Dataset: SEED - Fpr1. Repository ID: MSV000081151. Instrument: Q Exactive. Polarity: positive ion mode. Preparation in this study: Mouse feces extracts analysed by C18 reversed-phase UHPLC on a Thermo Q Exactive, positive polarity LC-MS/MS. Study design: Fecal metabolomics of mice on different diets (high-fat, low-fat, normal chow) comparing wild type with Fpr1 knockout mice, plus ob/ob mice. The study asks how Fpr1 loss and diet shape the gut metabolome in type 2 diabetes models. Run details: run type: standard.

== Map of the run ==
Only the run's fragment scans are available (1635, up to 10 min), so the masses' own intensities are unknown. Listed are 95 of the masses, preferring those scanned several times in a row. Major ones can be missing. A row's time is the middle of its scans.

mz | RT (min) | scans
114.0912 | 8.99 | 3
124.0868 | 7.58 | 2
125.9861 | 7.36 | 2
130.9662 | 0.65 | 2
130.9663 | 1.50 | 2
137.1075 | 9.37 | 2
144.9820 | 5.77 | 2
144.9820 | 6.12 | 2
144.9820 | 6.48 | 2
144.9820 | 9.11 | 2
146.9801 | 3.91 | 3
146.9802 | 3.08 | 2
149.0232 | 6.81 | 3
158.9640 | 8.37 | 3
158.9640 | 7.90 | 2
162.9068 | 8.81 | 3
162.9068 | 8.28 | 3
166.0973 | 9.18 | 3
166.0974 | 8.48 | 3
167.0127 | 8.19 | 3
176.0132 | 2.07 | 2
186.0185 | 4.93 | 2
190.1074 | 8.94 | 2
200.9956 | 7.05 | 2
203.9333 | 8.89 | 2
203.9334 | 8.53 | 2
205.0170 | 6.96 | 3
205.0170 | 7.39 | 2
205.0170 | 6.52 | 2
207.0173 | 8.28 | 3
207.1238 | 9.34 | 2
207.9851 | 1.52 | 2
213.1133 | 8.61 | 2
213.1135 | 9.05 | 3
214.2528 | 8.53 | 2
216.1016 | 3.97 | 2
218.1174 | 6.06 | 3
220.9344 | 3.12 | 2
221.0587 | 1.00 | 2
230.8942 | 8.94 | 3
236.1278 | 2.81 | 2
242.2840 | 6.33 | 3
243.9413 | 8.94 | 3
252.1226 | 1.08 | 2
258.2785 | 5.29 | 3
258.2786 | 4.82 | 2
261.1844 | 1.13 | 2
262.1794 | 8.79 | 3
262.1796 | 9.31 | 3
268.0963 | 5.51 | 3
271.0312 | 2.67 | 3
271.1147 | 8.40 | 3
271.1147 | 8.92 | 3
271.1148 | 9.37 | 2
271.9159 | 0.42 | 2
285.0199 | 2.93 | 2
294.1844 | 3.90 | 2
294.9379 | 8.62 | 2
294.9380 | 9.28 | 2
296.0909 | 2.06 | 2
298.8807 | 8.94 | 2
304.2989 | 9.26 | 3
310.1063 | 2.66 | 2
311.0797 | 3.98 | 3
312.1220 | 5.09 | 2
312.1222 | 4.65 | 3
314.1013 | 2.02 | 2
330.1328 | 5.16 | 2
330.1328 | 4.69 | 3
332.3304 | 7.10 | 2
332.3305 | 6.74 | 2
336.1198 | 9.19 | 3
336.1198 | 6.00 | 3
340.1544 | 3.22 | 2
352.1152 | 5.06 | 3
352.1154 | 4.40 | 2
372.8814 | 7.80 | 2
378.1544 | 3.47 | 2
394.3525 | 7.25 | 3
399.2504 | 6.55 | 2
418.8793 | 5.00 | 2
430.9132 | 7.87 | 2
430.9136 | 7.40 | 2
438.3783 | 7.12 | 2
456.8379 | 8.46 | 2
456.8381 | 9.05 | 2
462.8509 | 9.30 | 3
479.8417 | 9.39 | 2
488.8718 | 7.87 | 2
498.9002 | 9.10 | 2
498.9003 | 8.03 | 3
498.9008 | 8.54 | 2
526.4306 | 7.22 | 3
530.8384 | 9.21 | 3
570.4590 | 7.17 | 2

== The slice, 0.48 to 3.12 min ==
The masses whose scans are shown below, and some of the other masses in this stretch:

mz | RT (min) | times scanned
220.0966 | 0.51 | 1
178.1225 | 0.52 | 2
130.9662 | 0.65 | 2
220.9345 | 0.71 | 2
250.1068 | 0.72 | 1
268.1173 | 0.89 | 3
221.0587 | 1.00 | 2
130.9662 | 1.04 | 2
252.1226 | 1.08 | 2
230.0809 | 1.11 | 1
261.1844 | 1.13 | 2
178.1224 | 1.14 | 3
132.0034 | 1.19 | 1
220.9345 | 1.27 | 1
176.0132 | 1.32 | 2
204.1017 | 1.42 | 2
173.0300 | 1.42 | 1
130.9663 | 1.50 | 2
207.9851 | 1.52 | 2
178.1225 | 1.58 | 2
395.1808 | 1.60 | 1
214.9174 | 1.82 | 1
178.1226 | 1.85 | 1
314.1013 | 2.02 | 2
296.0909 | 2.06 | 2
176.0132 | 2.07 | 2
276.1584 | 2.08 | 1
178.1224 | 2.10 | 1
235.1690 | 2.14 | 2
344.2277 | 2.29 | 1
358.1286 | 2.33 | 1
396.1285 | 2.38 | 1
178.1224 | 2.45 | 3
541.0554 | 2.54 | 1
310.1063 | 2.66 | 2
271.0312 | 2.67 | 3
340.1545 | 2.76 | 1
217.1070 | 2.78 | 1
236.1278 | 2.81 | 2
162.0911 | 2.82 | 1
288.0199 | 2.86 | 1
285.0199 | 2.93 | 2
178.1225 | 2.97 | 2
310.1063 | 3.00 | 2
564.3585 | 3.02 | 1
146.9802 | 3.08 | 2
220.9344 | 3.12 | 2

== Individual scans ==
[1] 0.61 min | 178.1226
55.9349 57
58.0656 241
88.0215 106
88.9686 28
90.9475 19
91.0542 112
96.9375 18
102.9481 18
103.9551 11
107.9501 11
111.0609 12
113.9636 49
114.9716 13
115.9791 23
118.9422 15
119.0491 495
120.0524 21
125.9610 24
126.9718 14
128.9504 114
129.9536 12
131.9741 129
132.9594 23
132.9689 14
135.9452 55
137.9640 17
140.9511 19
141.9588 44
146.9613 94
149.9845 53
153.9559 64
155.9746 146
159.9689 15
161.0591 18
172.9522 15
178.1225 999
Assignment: Composition C11H16NO+; not identified further.
Annotated peaks: 58.0656 = C3H8N+; 91.0542 = C7H7+ (C4H9NO lost); 119.0491 = C8H7O+ (C3H9N lost); 178.1225 = C11H16NO+ (precursor)

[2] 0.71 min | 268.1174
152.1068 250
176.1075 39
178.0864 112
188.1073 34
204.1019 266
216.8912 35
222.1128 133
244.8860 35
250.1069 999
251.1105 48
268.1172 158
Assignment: Ion C13H18NO5+, likely [M+H]+ of C13H17NO5; structure open.
Annotated peaks: 152.1068 = C9H14NO+; 178.0864 = C10H12NO2+ (C3H6O3 lost); 204.1019 = C12H14NO2+ (CH2O2 + H2O lost); 222.1128 = C12H16NO3+ (CH2O2 lost); 250.1069 = C13H16NO4+ (H2O lost); 268.1172 = C13H18NO5+ (precursor)

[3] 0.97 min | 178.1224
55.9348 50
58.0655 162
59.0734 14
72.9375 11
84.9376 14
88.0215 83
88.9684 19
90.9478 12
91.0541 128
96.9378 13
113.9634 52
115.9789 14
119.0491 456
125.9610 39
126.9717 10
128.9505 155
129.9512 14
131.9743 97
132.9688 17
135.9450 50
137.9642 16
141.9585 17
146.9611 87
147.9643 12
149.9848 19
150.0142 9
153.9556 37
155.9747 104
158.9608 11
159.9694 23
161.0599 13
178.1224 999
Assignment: Composition C11H16NO+; not identified further.
Annotated peaks: 58.0655 = C3H8N+; 91.0541 = C7H7+ (C4H9NO lost); 119.0491 = C8H7O+ (C3H9N lost); 178.1224 = C11H16NO+ (precursor)
Ranked candidates for C11H16NO [M]+: (2-formylphenyl)methyl-trimethylazanium, C[N+](C)(C)Cc1ccccc1C=O (0.28); trimethyl(phenacyl)azanium, C[N+](C)(C)CC(=O)c1ccccc1 (0.17); (3-formylphenyl)methyl-trimethylazanium, C[N+](C)(C)Cc1cccc(C=O)c1 (0.11); (4-formylphenyl)methyl-trimethylazanium, C[N+](C)(C)Cc1ccc(C=O)cc1 (0.07); not listed (0.37)

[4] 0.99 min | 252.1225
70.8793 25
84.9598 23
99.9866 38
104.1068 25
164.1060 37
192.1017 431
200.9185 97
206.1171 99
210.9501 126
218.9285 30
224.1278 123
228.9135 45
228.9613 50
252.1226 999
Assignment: Ion C13H18NO4+, likely [M+H]+ of C13H17NO4; structure open.
Annotated peaks: 104.1068 = C5H14NO+; 164.1060 = C10H14NO+ (C3H4O3 lost); 192.1017 = C11H14NO2+ (C2H4O2 lost); 206.1171 = C12H16NO2+ (CH2O2 lost); 224.1278 = C12H18NO3+ (CO lost); 252.1226 = C13H18NO4+ (precursor)

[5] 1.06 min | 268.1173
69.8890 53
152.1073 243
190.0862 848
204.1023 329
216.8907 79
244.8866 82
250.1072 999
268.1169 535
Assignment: Ion C13H18NO5+, likely [M+H]+ of C13H17NO5; structure open.
Annotated peaks: 152.1073 = C9H14NO+; 190.0862 = C11H12NO2+ (C2H6O3 lost); 204.1023 = C12H14NO2+ (CH2O2 + H2O lost); 250.1072 = C13H16NO4+ (H2O lost); 268.1169 = C13H18NO5+ (precursor)

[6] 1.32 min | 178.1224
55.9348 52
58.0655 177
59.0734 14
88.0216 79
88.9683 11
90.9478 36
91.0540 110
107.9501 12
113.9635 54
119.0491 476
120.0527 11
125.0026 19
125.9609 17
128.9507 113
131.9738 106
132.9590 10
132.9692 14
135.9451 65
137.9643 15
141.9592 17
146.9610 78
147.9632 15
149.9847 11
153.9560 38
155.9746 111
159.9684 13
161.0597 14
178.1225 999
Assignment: Composition C11H16NO+; not identified further.
Annotated peaks: 58.0655 = C3H8N+; 91.0540 = C7H7+ (C4H9NO lost); 119.0491 = C8H7O+ (C3H9N lost); 178.1225 = C11H16NO+ (precursor)
Ranked candidates for C11H16NO [M]+: (2-formylphenyl)methyl-trimethylazanium, C[N+](C)(C)Cc1ccccc1C=O (0.28); trimethyl(phenacyl)azanium, C[N+](C)(C)CC(=O)c1ccccc1 (0.17); (3-formylphenyl)methyl-trimethylazanium, C[N+](C)(C)Cc1cccc(C=O)c1 (0.11); (4-formylphenyl)methyl-trimethylazanium, C[N+](C)(C)Cc1ccc(C=O)cc1 (0.07); not listed (0.37)

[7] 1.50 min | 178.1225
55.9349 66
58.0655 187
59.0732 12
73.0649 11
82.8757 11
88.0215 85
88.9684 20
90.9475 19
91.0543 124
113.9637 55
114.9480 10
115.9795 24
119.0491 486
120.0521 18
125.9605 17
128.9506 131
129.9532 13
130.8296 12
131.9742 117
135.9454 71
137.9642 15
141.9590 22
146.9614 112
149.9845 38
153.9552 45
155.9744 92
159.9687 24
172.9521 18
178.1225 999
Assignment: Composition C11H16NO+; not identified further.
Annotated peaks: 58.0655 = C3H8N+; 91.0543 = C7H7+ (C4H9NO lost); 119.0491 = C8H7O+ (C3H9N lost); 178.1225 = C11H16NO+ (precursor)
Ranked candidates for C11H16NO [M]+: (2-formylphenyl)methyl-trimethylazanium, C[N+](C)(C)Cc1ccccc1C=O (0.14); trimethyl(phenacyl)azanium, C[N+](C)(C)CC(=O)c1ccccc1 (0.14); (3-formylphenyl)methyl-trimethylazanium, C[N+](C)(C)Cc1cccc(C=O)c1 (0.11); (4-formylphenyl)methyl-trimethylazanium, C[N+](C)(C)Cc1ccc(C=O)cc1 (0.07); not listed (0.54)

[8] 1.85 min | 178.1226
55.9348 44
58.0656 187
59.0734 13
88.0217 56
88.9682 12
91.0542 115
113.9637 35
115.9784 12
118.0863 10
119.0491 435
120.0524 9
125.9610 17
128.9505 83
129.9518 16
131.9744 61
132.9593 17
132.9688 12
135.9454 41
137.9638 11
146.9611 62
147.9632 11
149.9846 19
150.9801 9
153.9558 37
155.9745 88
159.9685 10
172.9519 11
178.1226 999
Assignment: Composition C11H16NO+; not identified further.
Annotated peaks: 58.0656 = C3H8N+; 91.0542 = C7H7+ (C4H9NO lost); 119.0491 = C8H7O+ (C3H9N lost); 178.1226 = C11H16NO+ (precursor)
Ranked candidates for C11H16NO [M]+: (2-formylphenyl)methyl-trimethylazanium, C[N+](C)(C)Cc1ccccc1C=O (0.28); trimethyl(phenacyl)azanium, C[N+](C)(C)CC(=O)c1ccccc1 (0.17); (3-formylphenyl)methyl-trimethylazanium, C[N+](C)(C)Cc1cccc(C=O)c1 (0.11); (4-formylphenyl)methyl-trimethylazanium, C[N+](C)(C)Cc1ccc(C=O)cc1 (0.07); not listed (0.37)

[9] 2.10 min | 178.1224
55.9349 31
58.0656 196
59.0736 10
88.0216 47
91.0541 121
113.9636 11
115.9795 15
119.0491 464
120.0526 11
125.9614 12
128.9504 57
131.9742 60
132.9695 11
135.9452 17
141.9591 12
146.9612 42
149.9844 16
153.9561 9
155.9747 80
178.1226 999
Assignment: Composition C11H16NO+; not identified further.
Annotated peaks: 58.0656 = C3H8N+; 91.0541 = C7H7+ (C4H9NO lost); 119.0491 = C8H7O+ (C3H9N lost); 178.1226 = C11H16NO+ (precursor)
Ranked candidates for C11H16NO [M]+: (2-formylphenyl)methyl-trimethylazanium, C[N+](C)(C)Cc1ccccc1C=O (0.28); trimethyl(phenacyl)azanium, C[N+](C)(C)CC(=O)c1ccccc1 (0.17); (3-formylphenyl)methyl-trimethylazanium, C[N+](C)(C)Cc1cccc(C=O)c1 (0.11); (4-formylphenyl)methyl-trimethylazanium, C[N+](C)(C)Cc1ccc(C=O)cc1 (0.07); not listed (0.37)

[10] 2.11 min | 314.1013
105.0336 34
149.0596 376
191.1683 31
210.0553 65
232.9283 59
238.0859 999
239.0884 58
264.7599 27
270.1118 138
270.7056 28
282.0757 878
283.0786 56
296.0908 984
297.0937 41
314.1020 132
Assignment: Ion C17H16NO5+, likely [M+H]+ of C17H15NO5; structure open.
Annotated peaks: 149.0596 = C9H9O2+; 210.0553 = C13H8NO2+; 238.0859 = C15H12NO2+ (C2H4O3 lost); 270.1118 = C16H16NO3+ (CO2 lost); 282.0757 = C16H12NO4+ (CH4O lost); 296.0908 = C17H14NO4+ (H2O lost); 314.1020 = C17H16NO5+ (precursor)

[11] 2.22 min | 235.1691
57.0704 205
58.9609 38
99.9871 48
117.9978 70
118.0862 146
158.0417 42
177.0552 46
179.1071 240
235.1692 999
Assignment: Composition C15H23O2+; not identified further.
Annotated peaks: 57.0704 = C4H9+; 179.1071 = C11H15O2+ (C4H8 lost); 235.1692 = C15H23O2+ (precursor)

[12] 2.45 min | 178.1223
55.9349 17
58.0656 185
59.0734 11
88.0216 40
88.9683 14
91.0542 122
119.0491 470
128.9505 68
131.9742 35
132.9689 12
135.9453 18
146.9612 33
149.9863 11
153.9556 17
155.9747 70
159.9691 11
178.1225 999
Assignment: Composition C11H16NO+; not identified further.
Annotated peaks: 58.0656 = C3H8N+; 91.0542 = C7H7+ (C4H9NO lost); 119.0491 = C8H7O+ (C3H9N lost); 178.1225 = C11H16NO+ (precursor)
Ranked candidates for C11H16NO [M]+: (2-formylphenyl)methyl-trimethylazanium, C[N+](C)(C)Cc1ccccc1C=O (0.28); trimethyl(phenacyl)azanium, C[N+](C)(C)CC(=O)c1ccccc1 (0.17); (3-formylphenyl)methyl-trimethylazanium, C[N+](C)(C)Cc1cccc(C=O)c1 (0.11); (4-formylphenyl)methyl-trimethylazanium, C[N+](C)(C)Cc1ccc(C=O)cc1 (0.07); not listed (0.37)

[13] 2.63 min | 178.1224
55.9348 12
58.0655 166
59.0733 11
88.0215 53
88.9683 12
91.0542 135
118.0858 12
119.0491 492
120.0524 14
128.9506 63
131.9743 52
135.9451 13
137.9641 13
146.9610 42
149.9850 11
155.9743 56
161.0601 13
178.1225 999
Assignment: Composition C11H16NO+; not identified further.
Annotated peaks: 58.0655 = C3H8N+; 91.0542 = C7H7+ (C4H9NO lost); 119.0491 = C8H7O+ (C3H9N lost); 178.1225 = C11H16NO+ (precursor)
Ranked candidates for C11H16NO [M]+: (2-formylphenyl)methyl-trimethylazanium, C[N+](C)(C)Cc1ccccc1C=O (0.28); trimethyl(phenacyl)azanium, C[N+](C)(C)CC(=O)c1ccccc1 (0.17); (3-formylphenyl)methyl-trimethylazanium, C[N+](C)(C)Cc1cccc(C=O)c1 (0.11); (4-formylphenyl)methyl-trimethylazanium, C[N+](C)(C)Cc1ccc(C=O)cc1 (0.07); not listed (0.37)

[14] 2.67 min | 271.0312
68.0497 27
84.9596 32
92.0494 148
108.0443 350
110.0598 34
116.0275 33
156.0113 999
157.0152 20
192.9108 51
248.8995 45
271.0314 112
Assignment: C9H10N4O2S2, seen as [M+H]+. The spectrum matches sulfamethizole, Cc1nnc(NS(=O)(=O)c2ccc(N)cc2)s1 (MSI level 2).
Annotated peaks: 92.0494 = C6H6N+ from *c1ccc(N)cc1; 108.0443 = C6H6NO+; 110.0598 = C6H8NO+; 116.0275 = C3H6N3S+; 156.0113 = C6H6NO2S+ from *S(=O)(=O)c1ccc(N)cc1; 271.0314 = C9H11N4O2S2+ (precursor)

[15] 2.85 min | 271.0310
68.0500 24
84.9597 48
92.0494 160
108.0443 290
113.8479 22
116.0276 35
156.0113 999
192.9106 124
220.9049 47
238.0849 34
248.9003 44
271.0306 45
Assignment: sulfamethizole, Cc1nnc(NS(=O)(=O)c2ccc(N)cc2)s1; C9H10N4O2S2, [M+H]+. No standard was run. Likely class: Benzene and substituted derivatives.
Annotated peaks: 92.0494 = C6H6N+ from *c1ccc(N)cc1; 108.0443 = C6H6NO+; 156.0113 = C6H6NO2S+ from *S(=O)(=O)c1ccc(N)cc1; 271.0306 = C9H11N4O2S2+ (precursor)
Ranked candidates for C9H10N4O2S2 [M+H]+: sulfamethizole, Cc1nnc(NS(=O)(=O)c2ccc(N)cc2)s1 (0.91); not listed (0.09)

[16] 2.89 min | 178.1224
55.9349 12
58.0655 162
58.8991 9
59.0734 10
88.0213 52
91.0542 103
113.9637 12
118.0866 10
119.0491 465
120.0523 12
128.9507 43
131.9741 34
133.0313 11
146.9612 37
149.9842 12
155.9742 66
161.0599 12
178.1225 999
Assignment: Composition C11H16NO+; not identified further.
Annotated peaks: 58.0655 = C3H8N+; 91.0542 = C7H7+ (C4H9NO lost); 119.0491 = C8H7O+ (C3H9N lost); 178.1225 = C11H16NO+ (precursor)
Ranked candidates for C11H16NO [M]+: (2-formylphenyl)methyl-trimethylazanium, C[N+](C)(C)Cc1ccccc1C=O (0.28); trimethyl(phenacyl)azanium, C[N+](C)(C)CC(=O)c1ccccc1 (0.17); (3-formylphenyl)methyl-trimethylazanium, C[N+](C)(C)Cc1cccc(C=O)c1 (0.11); (4-formylphenyl)methyl-trimethylazanium, C[N+](C)(C)Cc1ccc(C=O)cc1 (0.07); not listed (0.37)

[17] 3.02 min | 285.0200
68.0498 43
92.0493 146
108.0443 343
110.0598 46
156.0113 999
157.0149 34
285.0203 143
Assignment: Sulfachloropyridazine, C10H9ClN4O2S, [M+H]+, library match (level 2). SMILES Nc1ccc(S(=O)(=O)Nc2ccc(Cl)nn2)cc1 The spectrum does not separate it from Sulfaclozine (Nc1ccc(S(=O)(=O)Nc2cncc(Cl)n2)cc1).
Annotated peaks: 68.0498 = C4H6N+; 92.0493 = C6H6N+; 108.0443 = C6H6NO+; 110.0598 = C6H8NO+; 156.0113 = C6H6NO2S+; 285.0203 = C10H10ClN4O2S+ (precursor)

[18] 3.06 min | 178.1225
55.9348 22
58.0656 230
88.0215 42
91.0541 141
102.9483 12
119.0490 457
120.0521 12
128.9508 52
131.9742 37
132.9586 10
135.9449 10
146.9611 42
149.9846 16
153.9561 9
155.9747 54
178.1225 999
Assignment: Composition C11H16NO+; not identified further.
Annotated peaks: 58.0656 = C3H8N+; 91.0541 = C7H7+ (C4H9NO lost); 119.0490 = C8H7O+ (C3H9N lost); 178.1225 = C11H16NO+ (precursor)
Ranked candidates for C11H16NO [M]+: (2-formylphenyl)methyl-trimethylazanium, C[N+](C)(C)Cc1ccccc1C=O (0.28); trimethyl(phenacyl)azanium, C[N+](C)(C)CC(=O)c1ccccc1 (0.17); (3-formylphenyl)methyl-trimethylazanium, C[N+](C)(C)Cc1cccc(C=O)c1 (0.11); (4-formylphenyl)methyl-trimethylazanium, C[N+](C)(C)Cc1ccc(C=O)cc1 (0.07); not listed (0.37)

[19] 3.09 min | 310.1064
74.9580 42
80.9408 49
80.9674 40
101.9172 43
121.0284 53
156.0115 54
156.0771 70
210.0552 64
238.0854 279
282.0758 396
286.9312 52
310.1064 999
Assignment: Composition C18H16NO4+; not identified further.
Annotated peaks: 121.0284 = C7H5O2+; 210.0552 = C13H8NO2+; 238.0854 = C15H12NO2+ (C3H4O2 lost); 282.0758 = C16H12NO4+ (C2H4 lost); 310.1064 = C18H16NO4+ (precursor)
Ranked candidates for C18H15NO4 [M+H]+: ethyl 4-(1,3-dioxo-4H-isoquinolin-2-yl)benzoate, CCOC(=O)c1ccc(N2C(=O)Cc3ccccc3C2=O)cc1 (0.08); ethyl 2-(4-hydroxyphenyl)-4-oxoquinoline-1-carboxylate, CCOC(=O)n1c(-c2ccc(O)cc2)cc(=O)c2ccccc21 (0.03); ethyl N-(2-oxo-3-phenylchromen-7-yl)carbamate, CCOC(=O)Nc1ccc2cc(-c3ccccc3)c(=O)oc2c1 (0.03); not listed (0.86)

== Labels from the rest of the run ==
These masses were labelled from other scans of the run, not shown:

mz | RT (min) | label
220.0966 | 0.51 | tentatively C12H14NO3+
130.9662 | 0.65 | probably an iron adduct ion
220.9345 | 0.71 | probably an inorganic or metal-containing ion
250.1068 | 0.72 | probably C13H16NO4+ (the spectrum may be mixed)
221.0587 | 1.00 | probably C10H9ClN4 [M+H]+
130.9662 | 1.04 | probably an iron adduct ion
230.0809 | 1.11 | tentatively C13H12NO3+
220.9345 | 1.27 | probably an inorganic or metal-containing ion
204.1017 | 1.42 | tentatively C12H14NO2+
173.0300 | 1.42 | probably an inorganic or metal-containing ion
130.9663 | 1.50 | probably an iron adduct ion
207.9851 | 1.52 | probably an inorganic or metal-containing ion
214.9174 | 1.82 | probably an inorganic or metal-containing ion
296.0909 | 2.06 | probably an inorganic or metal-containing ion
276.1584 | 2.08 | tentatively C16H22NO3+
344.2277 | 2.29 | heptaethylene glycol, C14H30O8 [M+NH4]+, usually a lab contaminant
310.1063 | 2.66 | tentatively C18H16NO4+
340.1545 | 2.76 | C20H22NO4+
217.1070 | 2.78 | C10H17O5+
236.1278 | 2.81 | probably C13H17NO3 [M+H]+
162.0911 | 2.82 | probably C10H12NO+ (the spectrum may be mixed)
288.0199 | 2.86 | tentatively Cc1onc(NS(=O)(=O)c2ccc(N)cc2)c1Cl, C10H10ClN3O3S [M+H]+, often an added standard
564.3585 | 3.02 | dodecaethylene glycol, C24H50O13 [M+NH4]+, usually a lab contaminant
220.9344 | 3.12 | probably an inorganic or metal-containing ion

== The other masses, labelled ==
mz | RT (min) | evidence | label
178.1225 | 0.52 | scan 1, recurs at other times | C11H16NO+ (perhaps background, or a peak's tail)
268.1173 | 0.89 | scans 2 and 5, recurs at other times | probably C13H17NO5 [M+H]+ (perhaps background, or a peak's tail)
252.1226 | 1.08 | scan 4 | probably C13H17NO4 [M+H]+
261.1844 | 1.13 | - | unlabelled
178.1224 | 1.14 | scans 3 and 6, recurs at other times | C11H16NO+ (perhaps background, or a peak's tail)
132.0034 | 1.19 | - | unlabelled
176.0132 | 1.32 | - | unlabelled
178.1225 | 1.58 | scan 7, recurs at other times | C11H16NO+ (perhaps background, or a peak's tail)
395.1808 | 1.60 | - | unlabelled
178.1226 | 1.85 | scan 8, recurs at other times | C11H16NO+ (perhaps background, or a peak's tail)
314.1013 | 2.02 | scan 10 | probably C17H15NO5 [M+H]+
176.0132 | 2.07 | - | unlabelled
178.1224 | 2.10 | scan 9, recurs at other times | C11H16NO+ (perhaps background, or a peak's tail)
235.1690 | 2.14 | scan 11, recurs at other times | C15H23O2+ (perhaps background, or a peak's tail)
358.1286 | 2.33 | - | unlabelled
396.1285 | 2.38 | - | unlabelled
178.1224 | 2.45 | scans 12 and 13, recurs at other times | C11H16NO+ (perhaps background, or a peak's tail)
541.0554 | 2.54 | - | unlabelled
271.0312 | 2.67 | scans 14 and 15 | putatively sulfamethizole, C9H10N4O2S2 [M+H]+, often an added standard
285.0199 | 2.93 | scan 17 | putatively Sulfachloropyridazine or an isomer, C10H9ClN4O2S [M+H]+, often an added standard
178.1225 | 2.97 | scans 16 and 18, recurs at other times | C11H16NO+ (perhaps background, or a peak's tail)
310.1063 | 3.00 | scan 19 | C18H16NO4+
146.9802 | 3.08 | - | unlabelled